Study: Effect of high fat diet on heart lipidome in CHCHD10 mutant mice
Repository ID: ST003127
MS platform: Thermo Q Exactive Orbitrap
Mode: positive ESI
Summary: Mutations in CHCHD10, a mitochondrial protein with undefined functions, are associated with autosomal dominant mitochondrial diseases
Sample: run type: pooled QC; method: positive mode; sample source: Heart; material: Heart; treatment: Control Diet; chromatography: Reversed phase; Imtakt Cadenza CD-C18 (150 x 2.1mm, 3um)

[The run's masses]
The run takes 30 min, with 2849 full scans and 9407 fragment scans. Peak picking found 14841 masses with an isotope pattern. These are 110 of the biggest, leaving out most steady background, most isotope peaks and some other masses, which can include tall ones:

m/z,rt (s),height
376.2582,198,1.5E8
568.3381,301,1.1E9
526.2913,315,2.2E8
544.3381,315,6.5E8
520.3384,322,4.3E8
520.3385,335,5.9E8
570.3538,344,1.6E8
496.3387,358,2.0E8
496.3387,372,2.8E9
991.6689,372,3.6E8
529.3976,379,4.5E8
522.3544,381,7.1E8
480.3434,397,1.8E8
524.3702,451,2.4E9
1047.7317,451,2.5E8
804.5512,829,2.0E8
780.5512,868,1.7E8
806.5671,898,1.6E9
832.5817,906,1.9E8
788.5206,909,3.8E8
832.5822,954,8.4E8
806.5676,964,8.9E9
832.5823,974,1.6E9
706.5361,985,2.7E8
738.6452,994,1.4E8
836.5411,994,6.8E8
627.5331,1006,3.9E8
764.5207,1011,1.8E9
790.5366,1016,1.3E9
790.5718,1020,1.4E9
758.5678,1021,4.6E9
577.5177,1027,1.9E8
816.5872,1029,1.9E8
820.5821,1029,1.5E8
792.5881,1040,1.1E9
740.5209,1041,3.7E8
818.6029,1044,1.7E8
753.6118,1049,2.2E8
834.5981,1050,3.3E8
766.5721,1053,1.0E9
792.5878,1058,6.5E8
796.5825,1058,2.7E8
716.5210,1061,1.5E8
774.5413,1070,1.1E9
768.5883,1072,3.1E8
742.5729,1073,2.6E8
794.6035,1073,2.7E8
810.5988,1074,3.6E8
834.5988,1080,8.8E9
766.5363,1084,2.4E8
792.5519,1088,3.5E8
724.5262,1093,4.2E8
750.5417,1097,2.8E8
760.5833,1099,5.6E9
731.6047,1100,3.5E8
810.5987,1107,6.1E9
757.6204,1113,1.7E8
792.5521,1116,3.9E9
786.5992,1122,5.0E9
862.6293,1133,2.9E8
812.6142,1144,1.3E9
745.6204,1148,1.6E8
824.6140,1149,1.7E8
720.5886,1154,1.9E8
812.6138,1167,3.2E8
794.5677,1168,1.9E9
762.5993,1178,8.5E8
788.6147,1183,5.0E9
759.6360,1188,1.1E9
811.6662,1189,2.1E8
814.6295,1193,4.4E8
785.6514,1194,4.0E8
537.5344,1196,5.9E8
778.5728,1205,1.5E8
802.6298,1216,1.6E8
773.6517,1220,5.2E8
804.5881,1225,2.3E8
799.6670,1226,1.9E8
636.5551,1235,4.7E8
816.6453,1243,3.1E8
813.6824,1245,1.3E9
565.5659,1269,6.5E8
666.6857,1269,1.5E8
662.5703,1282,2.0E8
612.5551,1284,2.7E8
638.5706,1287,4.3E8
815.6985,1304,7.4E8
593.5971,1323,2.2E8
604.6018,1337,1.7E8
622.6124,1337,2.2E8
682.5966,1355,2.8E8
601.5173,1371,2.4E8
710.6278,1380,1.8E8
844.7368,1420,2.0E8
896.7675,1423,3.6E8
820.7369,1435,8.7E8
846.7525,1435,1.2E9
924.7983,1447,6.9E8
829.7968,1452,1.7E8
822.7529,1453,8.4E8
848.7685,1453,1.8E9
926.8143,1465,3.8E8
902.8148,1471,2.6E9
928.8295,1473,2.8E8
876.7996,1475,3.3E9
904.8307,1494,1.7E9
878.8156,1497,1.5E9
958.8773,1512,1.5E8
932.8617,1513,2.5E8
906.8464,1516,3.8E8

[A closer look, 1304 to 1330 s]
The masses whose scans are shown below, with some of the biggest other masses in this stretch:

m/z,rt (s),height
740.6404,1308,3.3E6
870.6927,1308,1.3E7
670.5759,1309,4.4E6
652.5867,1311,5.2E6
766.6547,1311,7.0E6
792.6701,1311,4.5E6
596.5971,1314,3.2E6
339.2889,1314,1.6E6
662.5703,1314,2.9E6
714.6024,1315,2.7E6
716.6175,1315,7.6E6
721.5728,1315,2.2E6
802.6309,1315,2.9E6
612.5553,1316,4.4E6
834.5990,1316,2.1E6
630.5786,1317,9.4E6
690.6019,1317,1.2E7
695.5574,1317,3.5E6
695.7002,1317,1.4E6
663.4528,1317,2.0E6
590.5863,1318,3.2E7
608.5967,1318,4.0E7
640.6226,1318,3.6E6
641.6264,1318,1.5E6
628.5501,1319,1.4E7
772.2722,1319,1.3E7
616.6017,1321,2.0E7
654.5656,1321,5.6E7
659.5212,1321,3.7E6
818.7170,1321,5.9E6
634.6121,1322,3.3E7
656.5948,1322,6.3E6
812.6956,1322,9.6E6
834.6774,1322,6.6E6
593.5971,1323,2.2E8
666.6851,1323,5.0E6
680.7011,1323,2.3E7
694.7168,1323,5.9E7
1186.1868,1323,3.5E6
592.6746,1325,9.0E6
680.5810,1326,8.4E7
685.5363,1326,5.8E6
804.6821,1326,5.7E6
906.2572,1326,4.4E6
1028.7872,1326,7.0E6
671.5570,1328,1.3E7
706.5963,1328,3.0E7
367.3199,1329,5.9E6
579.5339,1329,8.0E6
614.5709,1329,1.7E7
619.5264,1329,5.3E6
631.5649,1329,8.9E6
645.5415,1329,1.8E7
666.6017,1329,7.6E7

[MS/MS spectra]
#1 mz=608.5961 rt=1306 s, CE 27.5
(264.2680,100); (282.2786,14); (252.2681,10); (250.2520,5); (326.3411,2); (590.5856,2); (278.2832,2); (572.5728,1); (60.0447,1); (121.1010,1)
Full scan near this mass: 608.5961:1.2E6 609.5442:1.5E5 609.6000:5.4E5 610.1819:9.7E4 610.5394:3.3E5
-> Cer 18:1;O2/21:0, C39H77NO3, [M+H]+; ceramide by its class-specific fragments.
Peak formulas, by exact mass:
  m/z 282.2786 C18H36NO+
  m/z 264.2680 C18H34N+
  m/z 252.2681 C17H34N+
  m/z 250.2520 C17H32N+

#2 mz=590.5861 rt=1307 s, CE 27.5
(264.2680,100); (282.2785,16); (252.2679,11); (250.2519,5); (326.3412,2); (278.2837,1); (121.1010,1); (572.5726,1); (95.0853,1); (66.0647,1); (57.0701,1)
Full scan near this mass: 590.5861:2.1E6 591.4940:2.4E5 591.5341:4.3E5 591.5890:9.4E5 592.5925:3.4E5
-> Appears at about the same time as scan 1, and the two masses fit one molecule, C39H77NO3, as [M+H]+ there and [M+H-H2O]+ here. [M+H-H2O]+ of Cer 18:1;O2/21:0, C39H77NO3 (rule-based lipid annotation). Double-bond positions are not determined.
Peak formulas, by exact mass:
  m/z 282.2785 C18H36NO+
  m/z 264.2680 C18H34N+
  m/z 252.2679 C17H34N+
  m/z 250.2519 C17H32N+

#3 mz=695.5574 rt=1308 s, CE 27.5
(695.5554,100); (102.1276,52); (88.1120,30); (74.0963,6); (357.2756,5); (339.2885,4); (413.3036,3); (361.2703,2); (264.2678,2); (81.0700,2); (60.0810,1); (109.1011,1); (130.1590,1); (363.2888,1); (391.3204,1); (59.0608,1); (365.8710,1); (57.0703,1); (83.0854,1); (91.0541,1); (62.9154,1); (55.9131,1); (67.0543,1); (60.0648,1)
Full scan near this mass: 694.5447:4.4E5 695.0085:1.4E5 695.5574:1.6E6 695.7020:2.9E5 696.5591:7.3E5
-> The ion is C43H76NaO5+. Another ion of the same compound would help confirm this.

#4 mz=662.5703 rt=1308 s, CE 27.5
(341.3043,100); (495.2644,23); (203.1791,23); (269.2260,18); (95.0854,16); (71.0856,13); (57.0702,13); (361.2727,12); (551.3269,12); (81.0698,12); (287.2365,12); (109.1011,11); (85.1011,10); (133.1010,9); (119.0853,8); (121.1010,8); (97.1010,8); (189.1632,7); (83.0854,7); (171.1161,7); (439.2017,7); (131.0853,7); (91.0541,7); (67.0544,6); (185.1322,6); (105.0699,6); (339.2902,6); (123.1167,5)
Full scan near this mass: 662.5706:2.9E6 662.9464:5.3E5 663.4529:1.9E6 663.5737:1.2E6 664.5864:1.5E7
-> C41H72O5, [M+NH4]+: DG 18:0_20:4 or an isomer (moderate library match).
Peak formulas, by exact mass:
  m/z 361.2727 C23H37O3+
  m/z 341.3043 C21H41O3+
  m/z 287.2365 C20H31O+
  m/z 269.2260 C20H29+
  m/z 203.1791 C15H23+
  m/z 189.1632 C14H21+
  m/z 185.1322 C14H17+
  m/z 171.1161 C13H15+
  m/z 133.1010 C10H13+
  m/z 131.0853 C10H11+
  m/z 123.1167 C9H15+
  m/z 121.1010 C9H13+
  m/z 119.0853 C9H11+
  m/z 109.1011 C8H13+
  m/z 105.0699 C8H9+
  m/z 97.1010 C7H13+
  m/z 95.0854 C7H11+
  m/z 91.0541 C7H7+

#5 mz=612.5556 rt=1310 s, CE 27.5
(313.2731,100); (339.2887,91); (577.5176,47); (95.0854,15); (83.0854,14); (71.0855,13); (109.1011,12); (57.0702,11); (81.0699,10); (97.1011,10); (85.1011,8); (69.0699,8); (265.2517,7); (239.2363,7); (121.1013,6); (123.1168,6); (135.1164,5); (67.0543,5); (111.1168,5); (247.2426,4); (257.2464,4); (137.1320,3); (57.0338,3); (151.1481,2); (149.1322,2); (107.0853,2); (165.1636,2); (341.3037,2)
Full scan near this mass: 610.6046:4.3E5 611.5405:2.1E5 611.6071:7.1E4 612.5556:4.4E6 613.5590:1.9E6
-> Fragments are those of a diacylglycerol. Mass fits DG 16:0_18:1, C37H70O5, as [M+NH4]+.
Peak formulas, by exact mass:
  m/z 577.5176 C37H69O4+ (loss of H2O + NH3)
  m/z 339.2887 C21H39O3+
  m/z 313.2731 C19H37O3+
  m/z 265.2517 C18H33O+
  m/z 239.2363 C16H31O+
  m/z 135.1164 C10H15+
  m/z 123.1168 C9H15+
  m/z 121.1013 C9H13+
  m/z 111.1168 C8H15+
  m/z 109.1011 C8H13+
  m/z 97.1011 C7H13+
  m/z 95.0854 C7H11+
  m/z 85.1011 C6H13+
  m/z 83.0854 C6H11+
  m/z 81.0699 C6H9+
  m/z 71.0855 C5H11+
  m/z 69.0699 C5H9+
  m/z 67.0543 C5H7+
  m/z 57.0702 C4H9+

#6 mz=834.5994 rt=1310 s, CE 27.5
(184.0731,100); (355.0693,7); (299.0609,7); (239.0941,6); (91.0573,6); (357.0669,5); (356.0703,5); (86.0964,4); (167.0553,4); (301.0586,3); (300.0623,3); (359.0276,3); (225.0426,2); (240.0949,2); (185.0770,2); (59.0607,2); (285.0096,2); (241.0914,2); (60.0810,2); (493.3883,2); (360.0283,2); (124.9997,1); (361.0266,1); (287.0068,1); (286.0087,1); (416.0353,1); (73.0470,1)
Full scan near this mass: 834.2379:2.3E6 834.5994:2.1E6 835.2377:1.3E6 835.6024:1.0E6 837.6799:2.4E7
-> Lipid PC 40:6 (C48H84NO8P, [M+H]+); chains and positions are not fixed.
Peak formulas, by exact mass:
  m/z 86.0964 C5H12N+

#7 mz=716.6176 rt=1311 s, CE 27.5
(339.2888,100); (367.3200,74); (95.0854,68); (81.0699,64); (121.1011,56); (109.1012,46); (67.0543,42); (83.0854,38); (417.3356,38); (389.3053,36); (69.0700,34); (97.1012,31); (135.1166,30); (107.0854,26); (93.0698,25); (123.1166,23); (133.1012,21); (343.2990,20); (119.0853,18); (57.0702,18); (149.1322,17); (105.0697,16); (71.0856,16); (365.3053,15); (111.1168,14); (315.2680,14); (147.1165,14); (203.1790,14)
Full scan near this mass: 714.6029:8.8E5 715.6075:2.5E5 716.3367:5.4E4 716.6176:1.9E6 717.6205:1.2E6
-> diacylglycerol; DG 42:5; C45H78O5; [M+NH4]+.
Peak formulas, by exact mass:
  m/z 417.3356 C27H45O3+
  m/z 389.3053 C25H41O3+
  m/z 367.3200 C23H43O3+
  m/z 365.3053 C23H41O3+
  m/z 343.2990 C24H39O+
  m/z 339.2888 C21H39O3+
  m/z 315.2680 C22H35O+
  m/z 203.1790 C15H23+
  m/z 149.1322 C11H17+
  m/z 147.1165 C11H15+
  m/z 135.1166 C10H15+
  m/z 133.1012 C10H13+
  m/z 123.1166 C9H15+
  m/z 121.1011 C9H13+
  m/z 119.0853 C9H11+
  m/z 111.1168 C8H15+
  m/z 109.1012 C8H13+
  m/z 107.0854 C8H11+
  m/z 105.0697 C8H9+
  m/z 97.1012 C7H13+
  m/z 95.0854 C7H11+
  m/z 93.0698 C7H9+
  m/z 83.0854 C6H11+
  m/z 81.0699 C6H9+
  m/z 71.0856 C5H11+
  m/z 69.0700 C5H9+
  m/z 67.0543 C5H7+
  m/z 57.0702 C4H9+

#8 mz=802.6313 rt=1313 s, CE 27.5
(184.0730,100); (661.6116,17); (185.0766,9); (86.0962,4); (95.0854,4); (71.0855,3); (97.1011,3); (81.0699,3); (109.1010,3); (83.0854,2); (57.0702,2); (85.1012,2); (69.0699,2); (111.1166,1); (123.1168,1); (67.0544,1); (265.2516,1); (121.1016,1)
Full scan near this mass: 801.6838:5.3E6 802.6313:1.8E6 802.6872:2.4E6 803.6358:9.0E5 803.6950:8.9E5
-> The ion is C45H89NO8P+.
Peak formulas, by exact mass:
  m/z 661.6116 C43H81O4+

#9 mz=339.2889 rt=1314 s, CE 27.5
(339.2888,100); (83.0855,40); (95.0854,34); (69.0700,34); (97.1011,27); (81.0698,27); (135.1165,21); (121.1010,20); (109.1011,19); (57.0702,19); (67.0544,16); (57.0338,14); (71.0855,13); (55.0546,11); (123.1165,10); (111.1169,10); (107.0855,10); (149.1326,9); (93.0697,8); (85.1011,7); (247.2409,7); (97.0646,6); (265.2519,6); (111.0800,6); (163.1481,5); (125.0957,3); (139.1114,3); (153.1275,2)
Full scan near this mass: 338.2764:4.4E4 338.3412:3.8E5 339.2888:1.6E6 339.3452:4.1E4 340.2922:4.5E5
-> The ion is C21H39O3+. Possibly formed in the source.
Peak formulas, by exact mass:
  m/z 339.2888 C21H39O3+ precursor
  m/z 265.2519 C18H33O+ (loss of C3H6O2)
  m/z 247.2409 C18H31+ (loss of C3H8O3)
  m/z 163.1481 C12H19+
  m/z 153.1275 C10H17O+
  m/z 149.1326 C11H17+
  m/z 139.1114 C9H15O+
  m/z 135.1165 C10H15+
  m/z 125.0957 C8H13O+
  m/z 123.1165 C9H15+
  m/z 121.1010 C9H13+
  m/z 111.1169 C8H15+
  m/z 111.0800 C7H11O+
  m/z 109.1011 C8H13+
  m/z 107.0855 C8H11+
  m/z 97.1011 C7H13+
  m/z 97.0646 C6H9O+
  m/z 95.0854 C7H11+
  m/z 93.0697 C7H9+
  m/z 85.1011 C6H13+
  m/z 83.0855 C6H11+
  m/z 81.0698 C6H9+
  m/z 71.0855 C5H11+
  m/z 69.0700 C5H9+
  m/z 67.0544 C5H7+
  m/z 57.0702 C4H9+
  m/z 57.0338 C3H5O+
  m/z 55.0546 C4H7+

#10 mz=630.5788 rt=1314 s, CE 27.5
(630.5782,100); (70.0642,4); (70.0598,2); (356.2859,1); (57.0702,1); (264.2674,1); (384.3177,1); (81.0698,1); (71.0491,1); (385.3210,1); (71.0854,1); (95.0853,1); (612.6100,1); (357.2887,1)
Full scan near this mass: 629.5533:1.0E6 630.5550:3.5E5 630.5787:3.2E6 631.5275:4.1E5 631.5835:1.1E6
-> Comes out with scan 1, and together they fit one molecule, C39H77NO3, as [M+H]+ there and [M+Na]+ here. Tentatively the lipid Cer 39:1;O2 (C39H77NO3, [M+Na]+). Another ion of the same compound would help confirm this.
Peak formulas, by exact mass:
  m/z 630.5782 C39H77NNaO3+ precursor
  m/z 264.2674 C18H34N+
  m/z 95.0853 C7H11+
  m/z 81.0698 C6H9+
  m/z 71.0854 C5H11+
  m/z 71.0491 C4H7O+
  m/z 70.0642 C4H8N+
  m/z 57.0702 C4H9+

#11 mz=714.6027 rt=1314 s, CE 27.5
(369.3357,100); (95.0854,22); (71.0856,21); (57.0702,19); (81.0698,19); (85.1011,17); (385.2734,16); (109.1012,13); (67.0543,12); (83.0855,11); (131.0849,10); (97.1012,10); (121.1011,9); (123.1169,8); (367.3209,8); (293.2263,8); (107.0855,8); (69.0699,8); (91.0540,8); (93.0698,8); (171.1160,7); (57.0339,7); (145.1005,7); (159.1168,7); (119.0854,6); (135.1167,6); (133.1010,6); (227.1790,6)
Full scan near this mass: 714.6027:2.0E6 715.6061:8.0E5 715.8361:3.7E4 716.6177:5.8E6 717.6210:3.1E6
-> C45H80NO5+; most likely C45H76O5 as [M+NH4]+. No structure assigned.
Peak formulas, by exact mass:
  m/z 385.2734 C25H37O3+
  m/z 369.3357 C23H45O3+
  m/z 367.3209 C23H43O3+
  m/z 293.2263 C22H29+
  m/z 227.1790 C17H23+
  m/z 171.1160 C13H15+
  m/z 159.1168 C12H15+
  m/z 145.1005 C11H13+
  m/z 135.1167 C10H15+
  m/z 133.1010 C10H13+
  m/z 131.0849 C10H11+
  m/z 123.1169 C9H15+
  m/z 121.1011 C9H13+
  m/z 119.0854 C9H11+
  m/z 109.1012 C8H13+
  m/z 107.0855 C8H11+
  m/z 97.1012 C7H13+
  m/z 95.0854 C7H11+
  m/z 93.0698 C7H9+
  m/z 91.0540 C7H7+
  m/z 85.1011 C6H13+
  m/z 83.0855 C6H11+
  m/z 81.0698 C6H9+
  m/z 71.0856 C5H11+
  m/z 69.0699 C5H9+
  m/z 67.0543 C5H7+
  m/z 57.0702 C4H9+
  m/z 57.0339 C3H5O+

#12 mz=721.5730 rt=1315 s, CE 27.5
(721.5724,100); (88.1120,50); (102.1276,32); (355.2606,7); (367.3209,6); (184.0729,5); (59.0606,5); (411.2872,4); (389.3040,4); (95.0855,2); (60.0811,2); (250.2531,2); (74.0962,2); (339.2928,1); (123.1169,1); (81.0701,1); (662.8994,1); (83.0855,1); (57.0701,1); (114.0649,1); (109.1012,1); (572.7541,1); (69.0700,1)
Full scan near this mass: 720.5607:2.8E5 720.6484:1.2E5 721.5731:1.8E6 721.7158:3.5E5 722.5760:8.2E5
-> Appears at about the same time as scan 7, and together they fit one molecule, C45H78O5, as [M+NH4]+ there and [M+Na]+ here. The ion is then C45H78NaO5+.

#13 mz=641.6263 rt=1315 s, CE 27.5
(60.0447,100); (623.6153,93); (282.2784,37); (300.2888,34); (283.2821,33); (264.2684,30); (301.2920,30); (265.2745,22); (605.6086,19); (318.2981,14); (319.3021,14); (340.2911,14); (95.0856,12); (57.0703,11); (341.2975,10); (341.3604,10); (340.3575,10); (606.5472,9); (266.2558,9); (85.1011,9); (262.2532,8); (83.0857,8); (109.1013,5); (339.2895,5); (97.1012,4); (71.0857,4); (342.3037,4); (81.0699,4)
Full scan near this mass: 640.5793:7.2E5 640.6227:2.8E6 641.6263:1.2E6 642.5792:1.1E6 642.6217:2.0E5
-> Tentatively the lipid Cer 40:0;O3 (C40H81NO4, [M+H]+). What was isolated is the M+1 isotope of that ion.

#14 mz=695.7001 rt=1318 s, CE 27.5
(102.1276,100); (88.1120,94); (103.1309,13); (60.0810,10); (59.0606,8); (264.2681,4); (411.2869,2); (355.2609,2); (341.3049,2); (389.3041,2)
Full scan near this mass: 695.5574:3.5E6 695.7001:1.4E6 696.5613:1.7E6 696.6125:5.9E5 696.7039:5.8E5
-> Formula candidates: C44H91N2O3+ 0.90. Top candidate: [M+H]+ of C44H90N2O3. Assuming C44H91N2O3+: assigned product ions: 102.1276 C6H16N+, 88.1120 C5H14N+, 60.0810 C3H10N+, 59.0606 C2H7N2+. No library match. The spectrum may be mixed.

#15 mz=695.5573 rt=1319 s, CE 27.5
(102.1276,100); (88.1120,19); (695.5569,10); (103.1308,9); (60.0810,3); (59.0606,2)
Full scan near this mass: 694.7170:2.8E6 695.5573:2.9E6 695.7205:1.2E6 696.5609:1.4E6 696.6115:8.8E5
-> The ion is C43H76NaO5+. Another ion of the same compound would help confirm this. Some main peaks are unassigned, so the spectrum may be mixed.

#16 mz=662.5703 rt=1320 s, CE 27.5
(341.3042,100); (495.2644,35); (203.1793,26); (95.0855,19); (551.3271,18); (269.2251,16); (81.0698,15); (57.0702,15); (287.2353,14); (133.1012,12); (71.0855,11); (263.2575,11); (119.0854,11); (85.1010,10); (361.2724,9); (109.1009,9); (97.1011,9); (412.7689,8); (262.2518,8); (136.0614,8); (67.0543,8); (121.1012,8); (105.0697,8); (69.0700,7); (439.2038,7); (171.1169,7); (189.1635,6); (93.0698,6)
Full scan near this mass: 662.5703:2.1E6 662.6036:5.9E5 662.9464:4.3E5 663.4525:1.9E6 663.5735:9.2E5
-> [M+NH4]+ of DG 18:0_20:4, C41H72O5 (rule-based lipid annotation).
Peak formulas, by exact mass:
  m/z 361.2724 C23H37O3+
  m/z 341.3042 C21H41O3+
  m/z 269.2251 C20H29+
  m/z 262.2518 C18H32N+
  m/z 203.1793 C15H23+
  m/z 189.1635 C14H21+
  m/z 171.1169 C13H15+
  m/z 133.1012 C10H13+
  m/z 121.1012 C9H13+
  m/z 119.0854 C9H11+
  m/z 109.1009 C8H13+
  m/z 105.0697 C8H9+
  m/z 97.1011 C7H13+
  m/z 95.0855 C7H11+
  m/z 93.0698 C7H9+
  m/z 85.1010 C6H13+
  m/z 81.0698 C6H9+
  m/z 71.0855 C5H11+
  m/z 69.0700 C5H9+
  m/z 67.0543 C5H7+
  m/z 57.0702 C4H9+

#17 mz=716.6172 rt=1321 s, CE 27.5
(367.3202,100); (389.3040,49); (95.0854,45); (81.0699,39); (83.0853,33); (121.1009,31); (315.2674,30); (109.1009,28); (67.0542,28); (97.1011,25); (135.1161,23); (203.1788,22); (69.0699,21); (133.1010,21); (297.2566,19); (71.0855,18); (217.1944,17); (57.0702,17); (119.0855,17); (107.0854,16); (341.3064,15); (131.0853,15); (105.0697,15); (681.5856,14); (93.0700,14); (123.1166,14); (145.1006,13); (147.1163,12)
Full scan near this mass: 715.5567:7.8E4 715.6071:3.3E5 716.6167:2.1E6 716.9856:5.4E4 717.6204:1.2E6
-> C45H82NO5+; most likely C45H78O5 as [M+NH4]+. No structure assigned.
Peak formulas, by exact mass:
  m/z 389.3040 C25H41O3+
  m/z 367.3202 C23H43O3+
  m/z 341.3064 C24H39N+•
  m/z 315.2674 C22H35O+
  m/z 297.2566 C22H33+
  m/z 217.1944 C16H25+
  m/z 203.1788 C15H23+
  m/z 147.1163 C11H15+
  m/z 145.1006 C11H13+
  m/z 135.1161 C10H15+
  m/z 133.1010 C10H13+
  m/z 131.0853 C10H11+
  m/z 123.1166 C9H15+
  m/z 121.1009 C9H13+
  m/z 119.0855 C9H11+
  m/z 109.1009 C8H13+
  m/z 107.0854 C8H11+
  m/z 105.0697 C8H9+
  m/z 97.1011 C7H13+
  m/z 95.0854 C7H11+
  m/z 93.0700 C7H9+
  m/z 83.0853 C6H11+
  m/z 81.0699 C6H9+
  m/z 71.0855 C5H11+
  m/z 69.0699 C5H9+
  m/z 67.0542 C5H7+
  m/z 57.0702 C4H9+

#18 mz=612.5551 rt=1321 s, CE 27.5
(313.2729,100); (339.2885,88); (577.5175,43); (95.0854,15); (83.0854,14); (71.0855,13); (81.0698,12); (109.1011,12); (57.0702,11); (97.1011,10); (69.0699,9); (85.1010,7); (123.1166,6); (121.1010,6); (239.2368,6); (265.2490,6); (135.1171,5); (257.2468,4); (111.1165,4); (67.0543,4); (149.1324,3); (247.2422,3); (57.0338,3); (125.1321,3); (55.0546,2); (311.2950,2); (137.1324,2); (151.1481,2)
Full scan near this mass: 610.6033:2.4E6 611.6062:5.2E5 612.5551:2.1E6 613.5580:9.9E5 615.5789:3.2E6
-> Fragments are those of a diacylglycerol. Mass fits DG 16:0_18:1, C37H70O5, as [M+NH4]+. Chain lengths come from the fragments; sn-positions and double-bond positions are open.
Peak formulas, by exact mass:
  m/z 577.5175 C37H69O4+ (loss of H2O + NH3)
  m/z 339.2885 C21H39O3+
  m/z 313.2729 C19H37O3+
  m/z 257.2468 C16H33O2+
  m/z 239.2368 C16H31O+
  m/z 135.1171 C10H15+
  m/z 123.1166 C9H15+
  m/z 121.1010 C9H13+
  m/z 111.1165 C8H15+
  m/z 109.1011 C8H13+
  m/z 97.1011 C7H13+
  m/z 95.0854 C7H11+
  m/z 85.1010 C6H13+
  m/z 83.0854 C6H11+
  m/z 81.0698 C6H9+
  m/z 71.0855 C5H11+
  m/z 69.0699 C5H9+
  m/z 57.0702 C4H9+

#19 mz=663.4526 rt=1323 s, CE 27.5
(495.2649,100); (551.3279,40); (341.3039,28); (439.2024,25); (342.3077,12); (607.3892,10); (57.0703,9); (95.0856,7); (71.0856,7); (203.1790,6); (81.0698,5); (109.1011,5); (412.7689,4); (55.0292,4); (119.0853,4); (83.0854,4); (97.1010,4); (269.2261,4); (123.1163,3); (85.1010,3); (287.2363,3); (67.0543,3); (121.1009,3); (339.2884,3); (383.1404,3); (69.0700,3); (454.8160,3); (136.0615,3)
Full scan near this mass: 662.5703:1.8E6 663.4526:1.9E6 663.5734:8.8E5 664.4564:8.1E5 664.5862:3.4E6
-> Tentatively Tris(2,4-di-tert-butylphenyl)phosphate, CC(C)(C)c1ccc(OP(=O)(Oc2ccc(C(C)(C)C)cc2C(C)(C)C)Oc2ccc(C(C)(C)C)cc2C(C)(C)C)c(C(C)(C)C)c1 (C42H63O4P, [M+H]+).
Possible structures for C42H63O4P [M+H]+ (probability):
  Tris(2,4-di-tert-butylphenyl)phosphate, CC(C)(C)c1ccc(OP(=O)(Oc2ccc(C(C)(C)C)cc2C(C)(C)C)Oc2ccc(C(C)(C)C)cc2C(C)(C)C)c(C(C)(C)C)c1 (55%)
  tris(3,5-ditert-butylphenyl) phosphate, CC(C)(C)c1cc(OP(=O)(Oc2cc(C(C)(C)C)cc(C(C)(C)C)c2)Oc2cc(C(C)(C)C)cc(C(C)(C)C)c2)cc(C(C)(C)C)c1 (10%)
  tris(2,5-ditert-butylphenyl) phosphate, CC(C)(C)c1ccc(C(C)(C)C)c(OP(=O)(Oc2cc(C(C)(C)C)ccc2C(C)(C)C)Oc2cc(C(C)(C)C)ccc2C(C)(C)C)c1 (6%)
  tris(3,4-ditert-butylphenyl) phosphate, CC(C)(C)c1ccc(OP(=O)(Oc2ccc(C(C)(C)C)c(C(C)(C)C)c2)Oc2ccc(C(C)(C)C)c(C(C)(C)C)c2)cc1C(C)(C)C (5%)
  not listed (24%)
Peak formulas, by exact mass:
  m/z 607.3892 C38H56O4P+ (loss of C4H8)
  m/z 551.3279 C34H48O4P+
  m/z 495.2649 C30H40O4P+
  m/z 439.2024 C26H32O4P+
  m/z 203.1790 C15H23+
  m/z 109.1011 C8H13+
  m/z 95.0856 C7H11+
  m/z 81.0698 C6H9+
  m/z 71.0856 C5H11+
  m/z 57.0703 C4H9+

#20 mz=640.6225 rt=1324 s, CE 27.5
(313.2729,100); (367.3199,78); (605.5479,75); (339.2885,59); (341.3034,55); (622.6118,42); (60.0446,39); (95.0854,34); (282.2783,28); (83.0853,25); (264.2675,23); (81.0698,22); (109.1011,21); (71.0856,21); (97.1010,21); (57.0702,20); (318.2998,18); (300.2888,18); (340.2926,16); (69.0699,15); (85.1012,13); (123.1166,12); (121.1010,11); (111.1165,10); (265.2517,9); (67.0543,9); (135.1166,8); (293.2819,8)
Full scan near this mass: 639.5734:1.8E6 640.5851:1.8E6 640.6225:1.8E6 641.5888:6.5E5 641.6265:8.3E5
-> C40H82NO4+; most likely C40H81NO4 as [M+H]+. No structure assigned. Likely class: Sphingolipids. A better scan would help confirm this. The spectrum may be mixed.
Peak formulas, by exact mass:
  m/z 622.6118 C40H80NO3+ (loss of H2O)
  m/z 341.3034 C21H41O3+
  m/z 339.2885 C21H39O3+
  m/z 318.2998 C18H40NO3+
  m/z 313.2729 C19H37O3+
  m/z 300.2888 C18H38NO2+
  m/z 282.2783 C18H36NO+
  m/z 265.2517 C18H33O+
  m/z 264.2675 C18H34N+
  m/z 135.1166 C10H15+
  m/z 123.1166 C9H15+
  m/z 121.1010 C9H13+
  m/z 111.1165 C8H15+
  m/z 109.1011 C8H13+
  m/z 97.1010 C7H13+
  m/z 95.0854 C7H11+
  m/z 85.1012 C6H13+
  m/z 83.0853 C6H11+
  m/z 81.0698 C6H9+
  m/z 71.0856 C5H11+
  m/z 69.0699 C5H9+
  m/z 67.0543 C5H7+
  m/z 60.0446 C2H6NO+
  m/z 57.0702 C4H9+

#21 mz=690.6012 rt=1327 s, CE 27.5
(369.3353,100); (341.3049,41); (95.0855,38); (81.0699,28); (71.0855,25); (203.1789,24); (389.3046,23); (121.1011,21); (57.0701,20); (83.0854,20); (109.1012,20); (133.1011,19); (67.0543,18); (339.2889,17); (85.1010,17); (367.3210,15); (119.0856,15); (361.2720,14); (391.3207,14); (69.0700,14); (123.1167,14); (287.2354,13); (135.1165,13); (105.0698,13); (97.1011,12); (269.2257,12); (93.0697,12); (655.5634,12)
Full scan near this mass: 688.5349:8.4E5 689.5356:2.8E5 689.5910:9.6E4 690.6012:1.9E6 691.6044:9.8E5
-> Level 3: DG 40:4 | C43H76O5 | [M+NH4]+. Sum composition; the individual chains are not resolved.
Peak formulas, by exact mass:
  m/z 655.5634 C43H75O4+ (loss of H2O + NH3)
  m/z 391.3207 C25H43O3+
  m/z 389.3046 C25H41O3+
  m/z 369.3353 C23H45O3+
  m/z 367.3210 C23H43O3+
  m/z 361.2720 C23H37O3+
  m/z 341.3049 C21H41O3+
  m/z 339.2889 C21H39O3+
  m/z 287.2354 C20H31O+
  m/z 269.2257 C20H29+
  m/z 203.1789 C15H23+
  m/z 135.1165 C10H15+
  m/z 133.1011 C10H13+
  m/z 123.1167 C9H15+
  m/z 121.1011 C9H13+
  m/z 119.0856 C9H11+
  m/z 109.1012 C8H13+
  m/z 105.0698 C8H9+
  m/z 97.1011 C7H13+
  m/z 95.0855 C7H11+
  m/z 93.0697 C7H9+
  m/z 85.1010 C6H13+
  m/z 83.0854 C6H11+
  m/z 81.0699 C6H9+
  m/z 71.0855 C5H11+
  m/z 69.0700 C5H9+
  m/z 67.0543 C5H7+
  m/z 57.0701 C4H9+

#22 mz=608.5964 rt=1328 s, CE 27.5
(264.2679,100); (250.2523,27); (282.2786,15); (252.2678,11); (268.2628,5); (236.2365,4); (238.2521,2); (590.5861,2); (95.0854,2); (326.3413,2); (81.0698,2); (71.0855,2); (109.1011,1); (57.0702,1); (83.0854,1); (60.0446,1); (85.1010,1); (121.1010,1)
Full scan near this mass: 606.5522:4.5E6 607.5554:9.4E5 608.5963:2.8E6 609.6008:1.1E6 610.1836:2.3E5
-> Cer 18:1;O2/21:0, C39H77NO3, [M+H]+; ceramide by its class-specific fragments. Double-bond positions are not determined.
Peak formulas, by exact mass:
  m/z 282.2786 C18H36NO+
  m/z 268.2628 C17H34NO+
  m/z 264.2679 C18H34N+
  m/z 252.2678 C17H34N+
  m/z 250.2523 C17H32N+

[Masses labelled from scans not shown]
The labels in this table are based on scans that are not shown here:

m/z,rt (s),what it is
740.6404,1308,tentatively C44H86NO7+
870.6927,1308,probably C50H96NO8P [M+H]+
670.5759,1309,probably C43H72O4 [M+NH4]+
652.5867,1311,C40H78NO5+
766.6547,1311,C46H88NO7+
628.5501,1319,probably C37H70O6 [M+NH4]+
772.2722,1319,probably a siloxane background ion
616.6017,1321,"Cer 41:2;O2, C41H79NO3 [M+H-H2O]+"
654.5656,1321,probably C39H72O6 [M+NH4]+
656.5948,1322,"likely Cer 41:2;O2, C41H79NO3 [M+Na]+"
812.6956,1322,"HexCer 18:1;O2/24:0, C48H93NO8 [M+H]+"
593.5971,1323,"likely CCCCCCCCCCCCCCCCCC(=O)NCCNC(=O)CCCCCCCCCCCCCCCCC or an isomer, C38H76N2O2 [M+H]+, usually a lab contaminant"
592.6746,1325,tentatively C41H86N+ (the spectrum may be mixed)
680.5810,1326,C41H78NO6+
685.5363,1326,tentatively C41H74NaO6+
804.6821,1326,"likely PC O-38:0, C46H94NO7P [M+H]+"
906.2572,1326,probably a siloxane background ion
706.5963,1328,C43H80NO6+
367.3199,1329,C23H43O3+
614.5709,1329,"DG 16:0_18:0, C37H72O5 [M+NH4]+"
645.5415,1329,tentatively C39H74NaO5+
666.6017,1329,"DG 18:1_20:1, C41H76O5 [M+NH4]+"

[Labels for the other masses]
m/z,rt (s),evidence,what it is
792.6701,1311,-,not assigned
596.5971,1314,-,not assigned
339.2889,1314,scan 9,C21H39O3+
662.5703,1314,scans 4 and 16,"DG 18:0_20:4, C41H72O5 [M+NH4]+"
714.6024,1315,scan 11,probably C45H76O5 [M+NH4]+
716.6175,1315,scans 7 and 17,"DG 42:5, C45H78O5 [M+NH4]+"
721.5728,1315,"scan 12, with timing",probably [M+Na]+ of the molecule that gives 716.6175 (DG 42:5)
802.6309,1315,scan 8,C45H89NO8P+
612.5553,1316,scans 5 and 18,"DG 16:0_18:1, C37H70O5 [M+NH4]+"
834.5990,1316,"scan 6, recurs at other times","PC 40:6, C48H84NO8P [M+H]+ (perhaps background, or a peak's tail)"
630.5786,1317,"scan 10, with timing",probably [M+Na]+ of the molecule that gives 608.5967 (Cer 18:1;O2/21:0)
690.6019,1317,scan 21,"DG 40:4, C43H76O5 [M+NH4]+"
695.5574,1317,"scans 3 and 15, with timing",probably [M+Na]+ of the molecule that gives 690.6019 (DG 40:4)
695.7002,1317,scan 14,not assigned
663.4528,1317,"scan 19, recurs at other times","tentatively Tris(2,4-di-tert-butylphenyl)phosphate, C42H63O4P [M+H]+, usually a lab contaminant (perhaps background, or a peak's tail)"
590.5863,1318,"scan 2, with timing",probably [M+H-H2O]+ of the molecule that gives 608.5967 (Cer 18:1;O2/21:0)
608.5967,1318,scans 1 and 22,"Cer 18:1;O2/21:0, C39H77NO3 [M+H]+"
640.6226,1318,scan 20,probably C40H81NO4 [M+H]+ (the spectrum may be mixed)
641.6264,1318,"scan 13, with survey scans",probably an isotope peak of 640.6226
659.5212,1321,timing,probably [M+Na]+ of the molecule that gives 654.5656 (C39H72O6)
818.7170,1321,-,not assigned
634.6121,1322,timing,probably [M+H]+ of the molecule that gives 656.5948 (likely Cer 41:2;O2)
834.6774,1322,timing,probably [M+Na]+ of the molecule that gives 812.6956 (HexCer 18:1;O2/24:0)
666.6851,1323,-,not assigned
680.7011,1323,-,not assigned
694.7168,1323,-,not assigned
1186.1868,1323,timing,"probably [2M+H]+ of the molecule that gives 593.5971 (C38H76N2O2), usually a lab contaminant"
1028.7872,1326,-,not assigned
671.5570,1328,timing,probably [M+Na]+ of the molecule that gives 666.6017 (DG 18:1_20:1)
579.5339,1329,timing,probably [M+H-H2O]+ of the molecule that gives 614.5709 (DG 16:0_18:0)
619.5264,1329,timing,probably [M+Na]+ of the molecule that gives 614.5709 (DG 16:0_18:0)
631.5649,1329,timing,probably [M+H-H2O]+ of the molecule that gives 666.6017 (DG 18:1_20:1)

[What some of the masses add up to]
- At 1315 s, 2 masses probably come from one molecule, DG 42:5 (C45H78O5): 716.6175 [M+NH4]+ and 721.5728 [M+Na]+.
- At 1317 s, 2 masses probably come from one molecule, DG 40:4 (C43H76O5): 690.6019 [M+NH4]+ and 695.5574 [M+Na]+.
- At 1318 s, 3 masses probably come from one molecule, Cer 18:1;O2/21:0 (C39H77NO3): 608.5967 [M+H]+, 630.5786 [M+Na]+ and 590.5863 [M+H-H2O]+.
- At 1321 s, 2 masses probably come from one molecule, C39H72O6: 654.5656 [M+NH4]+ and 659.5212 [M+Na]+.
- At 1322 s, 2 masses probably come from one molecule, HexCer 18:1;O2/24:0 (C48H93NO8): 812.6956 [M+H]+ and 834.6774 [M+Na]+.
- At 1322 s, 2 masses probably come from one molecule, likely Cer 41:2;O2 (C41H79NO3): 656.5948 [M+Na]+ and 634.6121 [M+H]+.
- At 1323 s, 2 masses probably come from one molecule, likely CCCCCCCCCCCCCCCCCC(=O)NCCNC(=O)CCCCCCCCCCCCCCCCC or an isomer (C38H76N2O2), usually a lab contaminant: 593.5971 [M+H]+ and 1186.1868 [2M+H]+.
- At 1329 s, 3 masses probably come from one molecule, DG 18:1_20:1 (C41H76O5): 666.6017 [M+NH4]+, 671.5570 [M+Na]+ and 631.5649 [M+H-H2O]+.
- At 1329 s, 3 masses probably come from one molecule, DG 16:0_18:0 (C37H72O5): 614.5709 [M+NH4]+, 619.5264 [M+Na]+ and 579.5339 [M+H-H2O]+.